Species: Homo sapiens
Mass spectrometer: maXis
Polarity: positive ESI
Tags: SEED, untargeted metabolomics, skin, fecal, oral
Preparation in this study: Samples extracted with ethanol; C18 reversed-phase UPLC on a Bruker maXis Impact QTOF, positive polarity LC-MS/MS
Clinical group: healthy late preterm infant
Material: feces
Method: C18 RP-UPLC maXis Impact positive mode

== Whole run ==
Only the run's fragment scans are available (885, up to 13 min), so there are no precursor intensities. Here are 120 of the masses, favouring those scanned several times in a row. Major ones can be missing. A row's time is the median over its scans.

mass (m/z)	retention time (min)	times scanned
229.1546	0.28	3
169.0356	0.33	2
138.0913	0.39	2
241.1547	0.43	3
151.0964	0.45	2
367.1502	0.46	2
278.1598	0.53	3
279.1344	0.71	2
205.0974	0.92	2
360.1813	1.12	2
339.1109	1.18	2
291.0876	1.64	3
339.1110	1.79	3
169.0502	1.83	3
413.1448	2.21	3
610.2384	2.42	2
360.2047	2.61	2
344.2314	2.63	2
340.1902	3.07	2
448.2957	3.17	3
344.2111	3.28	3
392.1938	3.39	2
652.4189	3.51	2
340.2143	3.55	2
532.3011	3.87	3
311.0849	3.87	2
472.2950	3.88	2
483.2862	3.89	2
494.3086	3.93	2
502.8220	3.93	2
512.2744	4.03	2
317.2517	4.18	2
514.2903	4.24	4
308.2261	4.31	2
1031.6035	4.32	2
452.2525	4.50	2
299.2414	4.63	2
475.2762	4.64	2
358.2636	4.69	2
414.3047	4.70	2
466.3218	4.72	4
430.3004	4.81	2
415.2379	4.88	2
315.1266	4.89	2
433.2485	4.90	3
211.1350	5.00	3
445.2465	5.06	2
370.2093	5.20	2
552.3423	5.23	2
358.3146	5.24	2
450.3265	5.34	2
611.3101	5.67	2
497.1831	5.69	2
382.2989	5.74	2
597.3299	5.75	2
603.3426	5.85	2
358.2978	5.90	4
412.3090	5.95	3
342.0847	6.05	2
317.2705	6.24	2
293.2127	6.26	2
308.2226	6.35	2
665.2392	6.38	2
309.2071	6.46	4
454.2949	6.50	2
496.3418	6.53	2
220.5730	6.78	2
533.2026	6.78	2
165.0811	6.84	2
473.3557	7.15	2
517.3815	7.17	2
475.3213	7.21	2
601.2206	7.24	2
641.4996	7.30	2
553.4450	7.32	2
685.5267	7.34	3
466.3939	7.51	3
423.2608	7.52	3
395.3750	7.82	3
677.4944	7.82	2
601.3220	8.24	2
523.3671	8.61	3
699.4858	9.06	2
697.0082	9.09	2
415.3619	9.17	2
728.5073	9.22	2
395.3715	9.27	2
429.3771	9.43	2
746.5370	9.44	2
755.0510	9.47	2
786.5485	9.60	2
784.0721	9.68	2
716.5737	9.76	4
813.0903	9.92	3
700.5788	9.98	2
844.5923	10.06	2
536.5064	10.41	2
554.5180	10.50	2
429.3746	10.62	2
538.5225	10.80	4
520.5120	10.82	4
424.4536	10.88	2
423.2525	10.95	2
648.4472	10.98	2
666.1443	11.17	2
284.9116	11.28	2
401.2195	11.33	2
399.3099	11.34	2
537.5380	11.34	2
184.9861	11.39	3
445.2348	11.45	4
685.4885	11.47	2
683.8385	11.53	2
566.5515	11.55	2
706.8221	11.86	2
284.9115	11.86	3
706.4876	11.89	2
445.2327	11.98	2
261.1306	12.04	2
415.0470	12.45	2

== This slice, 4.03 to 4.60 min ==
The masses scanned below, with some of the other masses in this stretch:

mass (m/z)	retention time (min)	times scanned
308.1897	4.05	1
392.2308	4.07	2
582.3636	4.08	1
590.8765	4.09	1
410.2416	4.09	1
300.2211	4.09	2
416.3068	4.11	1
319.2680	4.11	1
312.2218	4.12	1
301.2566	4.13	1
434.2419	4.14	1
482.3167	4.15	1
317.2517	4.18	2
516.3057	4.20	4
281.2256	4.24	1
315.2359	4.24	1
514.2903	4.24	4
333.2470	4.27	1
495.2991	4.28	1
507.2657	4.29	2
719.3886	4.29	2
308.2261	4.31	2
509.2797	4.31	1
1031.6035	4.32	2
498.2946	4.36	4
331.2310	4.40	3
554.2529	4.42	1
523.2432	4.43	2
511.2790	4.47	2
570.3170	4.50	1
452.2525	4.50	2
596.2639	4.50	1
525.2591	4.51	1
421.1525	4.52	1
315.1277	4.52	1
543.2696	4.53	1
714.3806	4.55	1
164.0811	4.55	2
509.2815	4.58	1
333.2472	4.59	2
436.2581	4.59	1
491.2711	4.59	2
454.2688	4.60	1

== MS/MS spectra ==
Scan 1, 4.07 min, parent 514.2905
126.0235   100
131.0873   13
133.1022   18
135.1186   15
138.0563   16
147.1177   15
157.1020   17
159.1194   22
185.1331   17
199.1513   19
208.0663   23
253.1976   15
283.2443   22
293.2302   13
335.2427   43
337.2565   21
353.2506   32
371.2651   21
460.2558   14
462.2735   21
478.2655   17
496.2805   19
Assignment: Ion C26H44NO7S+, likely [M+H]+ of C26H43NO7S; structure open. Likely class: Steroids and steroid derivatives.
Assigned peaks: 496.2805 C26H42NO6S+ loss of H2O; 478.2655 C26H40NO5S+ loss of 2 H2O; 460.2558 C26H38NO4S+ loss of 3 H2O; 371.2651 C21H39O3S+; 293.2302 C19H33S+; 208.0663 C7H14NO4S+; 185.1331 C14H17+; 157.1020 C12H13+; 147.1177 C11H15+; 138.0563 C7H8NO2+; 135.1186 C10H15+; 133.1022 C10H13+; 131.0873 C10H11+; 126.0235 C2H8NO3S+

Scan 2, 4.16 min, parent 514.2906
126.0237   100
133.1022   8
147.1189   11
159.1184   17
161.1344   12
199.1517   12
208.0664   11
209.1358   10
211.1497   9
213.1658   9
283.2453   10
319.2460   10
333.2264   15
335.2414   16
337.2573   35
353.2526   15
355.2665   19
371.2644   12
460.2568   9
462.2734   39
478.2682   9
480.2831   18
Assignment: Best ion formula, uncertain: C26H44NO7S+. Likely class: Steroids and steroid derivatives.
Assigned peaks: 478.2682 C26H40NO5S+ loss of 2 H2O; 460.2568 C26H38NO4S+ loss of 3 H2O; 211.1497 C16H19+; 208.0664 C7H14NO4S+; 199.1517 C12H23S+; 161.1344 C12H17+; 159.1184 C12H15+; 147.1189 C11H15+; 133.1022 C10H13+; 126.0237 C2H8NO3S+

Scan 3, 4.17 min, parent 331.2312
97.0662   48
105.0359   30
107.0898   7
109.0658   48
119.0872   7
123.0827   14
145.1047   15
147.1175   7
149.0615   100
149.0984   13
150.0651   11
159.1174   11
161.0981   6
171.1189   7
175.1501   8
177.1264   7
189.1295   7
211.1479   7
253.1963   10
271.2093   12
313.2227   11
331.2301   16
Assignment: [M+H]+ of C21H30O3; a weak lead is hydroxyprogesterone, CC(=O)C1(O)CCC2C3CCC4=CC(=O)CCC4(C)C3CCC21C or something close to it. Likely class: Steroids and steroid derivatives.
Assigned peaks: 331.2301 precursor; 271.2093 C19H27O+ loss of C2H4O2; 253.1963 C19H25+ loss of C2H6O3; 211.1479 C16H19+; 189.1295 C13H17O+; 177.1264 C12H17O+; 175.1501 C13H19+; 171.1189 C13H15+; 161.0981 C11H13O+; 159.1174 C12H15+; 149.0984 C10H13O+; 149.0615 C9H9O2+; 147.1175 C11H15+; 123.0827 C8H11O+; 119.0872 C9H11+; 109.0658 C7H9O+; 105.0359 C7H5O+; 97.0662 C6H9O+
Structure candidates for C21H30O3 [M+H]+, most likely first: hydroxyprogesterone, CC(=O)C1(O)CCC2C3CCC4=CC(=O)CCC4(C)C3CCC21C (24%); 16alpha-hydroxyprogesterone, CC(=O)C1C(O)CC2C3CCC4=CC(=O)CCC4(C)C3CCC21C (22%); CC(=O)C1CCC2(O)C3CCC4=CC(=O)CCC4(C)C3CCC12C (5%); 15beta-Hydroxyprogesterone, CC(=O)C1CC(O)C2C3CCC4=CC(=O)CCC4(C)C3CCC12C (5%); 12b-hydroxy-pregn-4-en-3,20-dione, CC(=O)C1CCC2C3CCC4=CC(=O)CCC4(C)C3CC(O)C12C (4%); other (40%)

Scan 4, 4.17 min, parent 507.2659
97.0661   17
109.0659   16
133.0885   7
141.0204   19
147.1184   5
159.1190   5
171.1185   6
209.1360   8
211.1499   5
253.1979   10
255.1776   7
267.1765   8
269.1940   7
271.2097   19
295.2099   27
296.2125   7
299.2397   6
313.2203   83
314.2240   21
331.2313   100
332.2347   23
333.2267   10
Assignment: Ion C27H39O9+, likely [M+H]+ of C27H38O9; structure open. Likely class: Steroids and steroid derivatives. A better scan would help confirm this.
Assigned peaks: 331.2313 C21H31O3+; 313.2203 C21H29O2+; 299.2397 C21H31O+; 271.2097 C19H27O+; 269.1940 C19H25O+; 267.1765 C19H23O+; 255.1776 C18H23O+; 253.1979 C19H25+; 211.1499 C16H19+; 209.1360 C16H17+; 171.1185 C13H15+; 159.1190 C12H15+; 147.1184 C11H15+; 141.0204 C6H5O4+; 133.0885 C6H13O3+; 109.0659 C7H9O+; 97.0661 C6H9O+
Structure candidates for C27H38O9 [M+H]+, most likely first: 11-Hydroxyprogesterone 11-glucuronide, CC(=O)C1CCC2C3CCC4=CC(=O)CCC4(C)C3C(OC3OC(C(=O)O)C(O)C(O)C3O)CC12C (21%); other (79%)

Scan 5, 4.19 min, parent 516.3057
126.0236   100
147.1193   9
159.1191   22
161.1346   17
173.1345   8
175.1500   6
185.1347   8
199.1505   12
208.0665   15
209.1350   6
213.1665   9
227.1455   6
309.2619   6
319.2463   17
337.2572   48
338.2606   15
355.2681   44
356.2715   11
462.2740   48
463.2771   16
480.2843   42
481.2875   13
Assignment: [M+H]+ of C26H45NO7S, probably taurohyocholic acid, CC(CCC(=O)NCCS(=O)(=O)O)C1CCC2C3C(O)C(O)C4CC(O)CCC4(C)C3CCC12C. Likely class: Steroids and steroid derivatives.
Assigned peaks: 480.2843 C26H42NO5S+ loss of 2 H2O; 462.2740 C26H40NO4S+ loss of 3 H2O; 208.0665 C7H14NO4S+; 175.1500 C13H19+; 173.1345 C13H17+; 161.1346 C12H17+; 159.1191 C12H15+; 126.0236 C2H8NO3S+
Structure candidates for C26H45NO7S [M+H]+, most likely first: taurohyocholic acid, CC(CCC(=O)NCCS(=O)(=O)O)C1CCC2C3C(O)C(O)C4CC(O)CCC4(C)C3CCC12C (74%); other (26%)

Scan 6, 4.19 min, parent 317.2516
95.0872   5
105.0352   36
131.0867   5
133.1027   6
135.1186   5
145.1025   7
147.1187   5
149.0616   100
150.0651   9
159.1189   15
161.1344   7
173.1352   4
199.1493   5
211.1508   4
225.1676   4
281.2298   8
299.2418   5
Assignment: Ion formula C21H33O2+; adduct and structure open.
Assigned peaks: 299.2418 C21H31O+ loss of H2O; 281.2298 C21H29+ loss of 2 H2O; 199.1493 C15H19+; 173.1352 C13H17+; 161.1344 C12H17+; 159.1189 C12H15+; 149.0616 C9H9O2+; 147.1187 C11H15+; 145.1025 C11H13+; 135.1186 C10H15+; 133.1027 C10H13+; 131.0867 C10H11+; 105.0352 C7H5O+; 95.0872 C7H11+

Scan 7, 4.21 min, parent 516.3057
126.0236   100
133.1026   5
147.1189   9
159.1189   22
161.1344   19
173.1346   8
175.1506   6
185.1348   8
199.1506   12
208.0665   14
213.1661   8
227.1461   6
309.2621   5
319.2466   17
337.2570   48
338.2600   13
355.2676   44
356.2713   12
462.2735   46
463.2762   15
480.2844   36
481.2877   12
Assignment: [M+H]+ of C26H45NO7S, probably taurohyocholic acid, CC(CCC(=O)NCCS(=O)(=O)O)C1CCC2C3C(O)C(O)C4CC(O)CCC4(C)C3CCC12C. Likely class: Steroids and steroid derivatives.
Assigned peaks: 480.2844 C26H42NO5S+ loss of 2 H2O; 462.2735 C26H40NO4S+ loss of 3 H2O; 208.0665 C7H14NO4S+; 173.1346 C13H17+; 161.1344 C12H17+; 159.1189 C12H15+; 147.1189 C11H15+; 133.1026 C10H13+; 126.0236 C2H8NO3S+
Structure candidates for C26H45NO7S [M+H]+, most likely first: taurohyocholic acid, CC(CCC(=O)NCCS(=O)(=O)O)C1CCC2C3C(O)C(O)C4CC(O)CCC4(C)C3CCC12C (74%); other (26%)

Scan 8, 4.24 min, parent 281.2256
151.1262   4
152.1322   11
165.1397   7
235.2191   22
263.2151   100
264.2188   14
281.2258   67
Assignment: Ion C16H29N2O2+, likely [M+H]+ of C16H28N2O2; structure open.
Assigned peaks: 281.2258 precursor; 263.2151 C16H27N2O+ loss of H2O; 235.2191 C15H27N2+ loss of CH2O2; 165.1397 C10H17N2+

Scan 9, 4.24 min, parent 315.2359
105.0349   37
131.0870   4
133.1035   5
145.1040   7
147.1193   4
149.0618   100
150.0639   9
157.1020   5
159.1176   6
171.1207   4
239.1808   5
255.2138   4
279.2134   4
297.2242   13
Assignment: Best ion formula, uncertain: C21H31O2+.
Assigned peaks: 297.2242 C21H29O+ loss of H2O; 279.2134 C21H27+ loss of 2 H2O; 255.2138 C19H27+ loss of C2H4O2; 239.1808 C18H23+ loss of C3H8O2; 159.1176 C12H15+; 157.1020 C12H13+; 149.0618 C9H9O2+; 147.1193 C11H15+; 133.1035 C10H13+; 131.0870 C10H11+; 105.0349 C7H5O+

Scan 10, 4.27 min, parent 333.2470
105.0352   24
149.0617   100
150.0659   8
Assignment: Ion formula C21H33O3+; adduct and structure open. A better scan would help confirm this.
Assigned peaks: 149.0617 C9H9O2+; 105.0352 C7H5O+
Structure candidates for C21H32O3 [M+H]+, most likely first: 5beta-dihydrodeoxycorticosterone, CC12CCC(=O)CC1CCC1C2CCC2(C)C(C(=O)CO)CCC12 (18%); 17alpha-hydroxypregnenolone, CC(=O)C1(O)CCC2C3CC=C4CC(O)CCC4(C)C3CCC21C (8%); Alfaxalone, CC(=O)C1CCC2C3CCC4CC(O)CCC4(C)C3C(=O)CC12C (6%); CC(=O)C12OC1CC1C3CCC4CC(O)CCC4(C)C3CCC12C (5%); CC(=O)C1CCC2C3CC(O)C4CC(O)CCC4(C)C3=CCC12C (3%); other (60%)

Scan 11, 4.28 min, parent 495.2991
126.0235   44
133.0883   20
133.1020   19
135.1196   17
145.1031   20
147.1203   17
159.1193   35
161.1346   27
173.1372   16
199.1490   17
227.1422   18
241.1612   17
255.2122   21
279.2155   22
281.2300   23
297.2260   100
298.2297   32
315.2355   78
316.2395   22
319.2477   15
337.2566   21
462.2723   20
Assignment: Mass differences fit C6H12O6 to 315.2355.

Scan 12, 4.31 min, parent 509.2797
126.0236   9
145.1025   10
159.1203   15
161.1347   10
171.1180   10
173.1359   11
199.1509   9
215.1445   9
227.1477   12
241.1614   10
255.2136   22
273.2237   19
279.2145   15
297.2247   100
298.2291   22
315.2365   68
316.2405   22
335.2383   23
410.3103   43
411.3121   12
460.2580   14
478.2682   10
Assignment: Ion formula C27H41O9+; adduct and structure open. A better scan would help confirm this.
Assigned peaks: 335.2383 C24H31O+; 315.2365 C21H31O2+; 297.2247 C21H29O+; 279.2145 C21H27+; 273.2237 C19H29O+; 255.2136 C19H27+; 241.1614 C17H21O+; 215.1445 C15H19O+; 199.1509 C15H19+; 171.1180 C13H15+; 161.1347 C12H17+; 145.1025 C11H13+

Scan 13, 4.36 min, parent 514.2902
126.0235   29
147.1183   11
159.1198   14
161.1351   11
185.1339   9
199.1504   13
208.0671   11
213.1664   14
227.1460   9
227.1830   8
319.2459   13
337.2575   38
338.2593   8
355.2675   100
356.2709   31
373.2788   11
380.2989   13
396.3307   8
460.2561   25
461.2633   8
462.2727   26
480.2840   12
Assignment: Ion C26H44NO7S+, likely [M+H]+ of C26H43NO7S; structure open. Likely class: Steroids and steroid derivatives.
Assigned peaks: 461.2633 C23H41O7S+ loss of C3H3N; 460.2561 C26H38NO4S+ loss of 3 H2O; 208.0671 C7H14NO4S+; 185.1339 C14H17+; 159.1198 C9H19S+; 147.1183 C11H15+; 126.0235 C2H8NO3S+
Structure candidates for C26H43NO7S [M+H]+, most likely first: 7-oxo-taurodeoxycholate, CC(CCC(=O)NCCS(=O)(=O)O)C1CCC2C3C(=O)CC4CC(O)CCC4(C)C3CC(O)C12C (9%); CC(CCC(=O)NCCS(=O)(=O)O)C1CCC23C4C(CC(O)C12C)C1(C)CCC(O)CC1CC43O (3%); other (88%)

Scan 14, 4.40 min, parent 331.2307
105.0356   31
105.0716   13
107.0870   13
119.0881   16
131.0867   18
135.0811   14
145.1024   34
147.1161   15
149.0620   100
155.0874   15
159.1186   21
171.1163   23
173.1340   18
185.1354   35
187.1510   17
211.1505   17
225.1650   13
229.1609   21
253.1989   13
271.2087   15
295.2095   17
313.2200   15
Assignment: Ion formula C21H31O3+; adduct and structure open. A better scan would help confirm this.
Assigned peaks: 313.2200 C21H29O2+ loss of H2O; 295.2095 C21H27O+ loss of 2 H2O; 271.2087 C19H27O+ loss of C2H4O2; 253.1989 C19H25+ loss of C2H6O3; 229.1609 C16H21O+; 225.1650 C17H21+; 211.1505 C16H19+; 187.1510 C14H19+; 185.1354 C14H17+; 173.1340 C13H17+; 171.1163 C13H15+; 159.1186 C12H15+; 155.0874 C12H11+; 149.0620 C9H9O2+; 147.1161 C11H15+; 145.1024 C11H13+; 135.0811 C9H11O+; 131.0867 C10H11+; 119.0881 C9H11+; 107.0870 C8H11+; 105.0716 C8H9+; 105.0356 C7H5O+

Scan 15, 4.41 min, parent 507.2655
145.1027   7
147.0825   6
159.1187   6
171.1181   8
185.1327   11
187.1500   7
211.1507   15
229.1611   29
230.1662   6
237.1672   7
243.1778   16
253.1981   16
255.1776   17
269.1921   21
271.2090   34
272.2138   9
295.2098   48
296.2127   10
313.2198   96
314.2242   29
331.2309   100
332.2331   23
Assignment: Ion C27H39O9+, likely [M+H]+ of C27H38O9; structure open. Likely class: Steroids and steroid derivatives.
Assigned peaks: 331.2309 C21H31O3+; 313.2198 C21H29O2+; 271.2090 C19H27O+; 269.1921 C19H25O+; 255.1776 C18H23O+; 253.1981 C19H25+; 243.1778 C17H23O+; 237.1672 C18H21+; 229.1611 C16H21O+; 211.1507 C16H19+; 187.1500 C14H19+; 185.1327 C14H17+; 171.1181 C13H15+; 159.1187 C12H15+; 147.0825 C10H11O+; 145.1027 C11H13+
Structure candidates for C27H38O9 [M+H]+, most likely first: 11-Hydroxyprogesterone 11-glucuronide, CC(=O)C1CCC2C3CCC4=CC(=O)CCC4(C)C3C(OC3OC(C(=O)O)C(O)C(O)C3O)CC12C (47%); CC(=O)C1(OC2OC(C(=O)O)C(O)C(O)C2O)CCC2C3CCC4=CC(=O)CCC4(C)C3CCC21C (in silico) (3%); other (50%)

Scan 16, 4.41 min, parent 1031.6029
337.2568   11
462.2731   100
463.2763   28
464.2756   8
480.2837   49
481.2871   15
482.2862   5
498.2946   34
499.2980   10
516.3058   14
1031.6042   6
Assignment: Ion formula C52H91N2O14S2+; adduct and structure open. Likely class: Steroids and steroid derivatives.

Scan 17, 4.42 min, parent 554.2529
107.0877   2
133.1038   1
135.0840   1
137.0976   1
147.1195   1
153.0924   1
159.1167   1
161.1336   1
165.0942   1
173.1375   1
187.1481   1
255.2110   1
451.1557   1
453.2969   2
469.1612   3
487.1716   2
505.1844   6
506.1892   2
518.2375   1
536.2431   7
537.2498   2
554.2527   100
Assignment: Mass differences fit H2O to 536.2431. Small ions: 107.0877 C8H11+.

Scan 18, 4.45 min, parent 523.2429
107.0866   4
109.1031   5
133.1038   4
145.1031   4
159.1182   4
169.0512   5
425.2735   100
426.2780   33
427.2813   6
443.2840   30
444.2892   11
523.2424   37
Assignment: Small ions: 109.1031 C8H13+. Ranked ion formulas (unconfirmed): C27H41O6P2+, score 0.09.

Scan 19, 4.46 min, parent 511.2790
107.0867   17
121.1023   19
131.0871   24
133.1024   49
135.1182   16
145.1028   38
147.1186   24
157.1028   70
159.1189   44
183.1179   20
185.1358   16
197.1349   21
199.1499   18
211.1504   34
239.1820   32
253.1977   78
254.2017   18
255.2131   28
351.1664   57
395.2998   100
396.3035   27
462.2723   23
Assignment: Ion C27H43O7S+, likely [M+H]+ of C27H42O7S; structure open. Likely class: Steroids and steroid derivatives.
Assigned peaks: 395.2998 C24H43O2S+; 351.1664 C19H27O4S+; 199.1499 C15H19+; 185.1358 C11H21S+; 183.1179 C14H15+; 159.1189 C12H15+; 157.1028 C12H13+; 147.1186 C11H15+; 145.1028 C11H13+; 135.1182 C10H15+; 133.1024 C10H13+; 131.0871 C10H11+; 121.1023 C9H13+; 107.0867 C8H11+

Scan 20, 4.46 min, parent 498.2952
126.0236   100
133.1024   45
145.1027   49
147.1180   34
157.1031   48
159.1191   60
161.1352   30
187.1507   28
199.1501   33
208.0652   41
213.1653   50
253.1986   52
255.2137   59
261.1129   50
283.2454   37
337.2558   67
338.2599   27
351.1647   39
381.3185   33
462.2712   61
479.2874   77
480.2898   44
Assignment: Best ion formula, uncertain: C26H44NO6S+. Likely class: Steroids and steroid derivatives.
Assigned peaks: 462.2712 C26H40NO4S+ loss of 2 H2O; 351.1647 C19H27O4S+; 261.1129 C15H17O4+; 213.1653 C16H21+; 208.0652 C7H14NO4S+; 199.1501 C15H19+; 159.1191 C12H15+; 157.1031 C12H13+; 147.1180 C11H15+; 145.1027 C11H13+; 133.1024 C10H13+; 126.0236 C2H8NO3S+

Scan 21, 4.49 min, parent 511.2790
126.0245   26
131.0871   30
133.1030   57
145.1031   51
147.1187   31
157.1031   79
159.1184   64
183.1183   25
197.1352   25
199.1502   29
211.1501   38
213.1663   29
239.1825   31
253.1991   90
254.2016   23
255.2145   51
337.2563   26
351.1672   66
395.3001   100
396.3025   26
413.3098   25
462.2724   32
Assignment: Best ion formula, uncertain: C27H43O7S+. A better scan would help confirm this.
Assigned peaks: 413.3098 C27H41O3+ loss of H2O4S; 395.3001 C24H43O2S+; 351.1672 C19H27O4S+; 183.1183 C14H15+; 159.1184 C12H15+; 157.1031 C12H13+; 147.1187 C11H15+; 145.1031 C11H13+; 133.1030 C10H13+; 131.0871 C10H11+

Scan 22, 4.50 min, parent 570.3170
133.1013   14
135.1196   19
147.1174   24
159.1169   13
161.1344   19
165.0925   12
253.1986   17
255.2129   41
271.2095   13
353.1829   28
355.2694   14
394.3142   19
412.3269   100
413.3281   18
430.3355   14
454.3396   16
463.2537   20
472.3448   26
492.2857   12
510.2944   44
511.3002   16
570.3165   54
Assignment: Mass differences fit C2H4O2 to 510.2944. Ranked ion formulas (unconfirmed): C27H50NNaO8P+, score 0.24.

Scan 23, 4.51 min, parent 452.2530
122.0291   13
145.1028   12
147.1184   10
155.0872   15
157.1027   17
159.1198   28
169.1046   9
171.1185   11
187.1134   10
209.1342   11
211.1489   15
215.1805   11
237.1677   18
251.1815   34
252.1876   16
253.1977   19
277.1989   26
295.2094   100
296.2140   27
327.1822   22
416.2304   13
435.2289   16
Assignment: Ion C24H38NO5S+, likely [M+H]+ of C24H37NO5S; structure open. Likely class: Steroids and steroid derivatives.
Assigned peaks: 416.2304 C24H34NO3S+ loss of 2 H2O; 327.1822 C21H27OS+; 215.1805 C16H23+; 211.1489 C16H19+; 209.1342 C16H17+; 187.1134 C13H15O+; 171.1185 C13H15+; 169.1046 C10H17S+; 159.1198 C9H19S+; 157.1027 C12H13+; 155.0872 C12H11+; 147.1184 C11H15+; 145.1028 C11H13+; 122.0291 C3H8NO2S+

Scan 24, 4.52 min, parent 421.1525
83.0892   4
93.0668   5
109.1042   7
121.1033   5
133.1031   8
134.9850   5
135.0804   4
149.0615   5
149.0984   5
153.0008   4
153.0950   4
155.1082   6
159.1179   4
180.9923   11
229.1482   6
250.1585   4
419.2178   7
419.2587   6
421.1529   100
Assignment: Best ion formula, uncertain: C19H26NaO9+. A better scan would help confirm this.
Assigned peaks: 421.1529 precursor; 159.1179 C12H15+; 155.1082 C9H15O2+; 149.0984 C10H13O+; 149.0615 C9H9O2+; 133.1031 C10H13+; 121.1033 C9H13+

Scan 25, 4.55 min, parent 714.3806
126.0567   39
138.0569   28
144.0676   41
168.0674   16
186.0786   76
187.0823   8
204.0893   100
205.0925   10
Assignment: Ion formula C35H56NO14+; adduct and structure open. Likely class: Steroids and steroid derivatives.
Assigned peaks: 204.0893 C8H14NO5+; 186.0786 C8H12NO4+; 168.0674 C8H10NO3+; 144.0676 C6H10NO3+; 138.0569 C7H8NO2+; 126.0567 C6H8NO2+

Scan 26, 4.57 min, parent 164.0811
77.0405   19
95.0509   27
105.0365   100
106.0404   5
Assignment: Best ion formula, uncertain: C10H11O2+. The selected precursor is its M+1 isotope peak.

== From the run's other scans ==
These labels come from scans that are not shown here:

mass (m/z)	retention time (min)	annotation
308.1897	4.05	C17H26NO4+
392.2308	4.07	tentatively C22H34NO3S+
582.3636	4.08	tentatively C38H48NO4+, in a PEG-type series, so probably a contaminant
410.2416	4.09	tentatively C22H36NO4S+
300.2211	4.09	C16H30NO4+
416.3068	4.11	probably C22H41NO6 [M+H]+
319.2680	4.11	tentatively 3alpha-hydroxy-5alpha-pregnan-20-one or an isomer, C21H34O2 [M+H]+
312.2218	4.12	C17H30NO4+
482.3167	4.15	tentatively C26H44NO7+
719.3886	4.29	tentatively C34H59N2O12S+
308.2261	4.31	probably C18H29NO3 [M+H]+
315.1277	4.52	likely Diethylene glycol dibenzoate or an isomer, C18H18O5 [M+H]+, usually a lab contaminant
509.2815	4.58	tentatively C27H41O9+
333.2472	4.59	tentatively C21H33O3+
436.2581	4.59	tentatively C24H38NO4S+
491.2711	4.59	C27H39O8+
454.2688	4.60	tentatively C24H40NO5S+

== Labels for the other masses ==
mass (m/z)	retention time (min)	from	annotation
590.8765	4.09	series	likely a PEG-type polymer or detergent, in a series with steps of C2H4O
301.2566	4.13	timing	probably [M+H-H2O]+ of the molecule that gives 319.2680 (tentatively 3alpha-hydroxy-5alpha-pregnan-20-one or an isomer)
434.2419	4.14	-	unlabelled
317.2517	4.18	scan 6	C21H33O2+
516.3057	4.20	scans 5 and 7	likely taurohyocholic acid, C26H45NO7S [M+H]+
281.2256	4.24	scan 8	probably C16H28N2O2 [M+H]+
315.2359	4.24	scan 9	tentatively C21H31O2+
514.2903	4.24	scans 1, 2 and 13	probably C26H43NO7S [M+H]+
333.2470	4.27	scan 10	probably C21H33O3+
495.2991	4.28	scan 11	unlabelled
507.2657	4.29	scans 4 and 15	probably C27H38O9 [M+H]+
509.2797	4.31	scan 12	probably C27H41O9+
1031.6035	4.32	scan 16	C52H91N2O14S2+
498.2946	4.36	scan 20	tentatively C26H44NO6S+
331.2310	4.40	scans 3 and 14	tentatively hydroxyprogesterone or an isomer, C21H30O3 [M+H]+
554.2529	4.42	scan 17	unlabelled
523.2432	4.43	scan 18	unlabelled
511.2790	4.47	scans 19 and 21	probably C27H42O7S [M+H]+
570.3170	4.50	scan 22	unlabelled
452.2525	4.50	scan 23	probably C24H37NO5S [M+H]+
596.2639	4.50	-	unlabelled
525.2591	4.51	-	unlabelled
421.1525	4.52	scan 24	tentatively C19H26NaO9+
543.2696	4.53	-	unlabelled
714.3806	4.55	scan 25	C35H56NO14+
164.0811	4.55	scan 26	perhaps an isotope peak of C10H11O2+

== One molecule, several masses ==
- At 4.11 min, 2 masses probably come from one molecule, tentatively 3alpha-hydroxy-5alpha-pregnan-20-one or an isomer (C21H34O2): 319.2680 [M+H]+ and 301.2566 [M+H-H2O]+.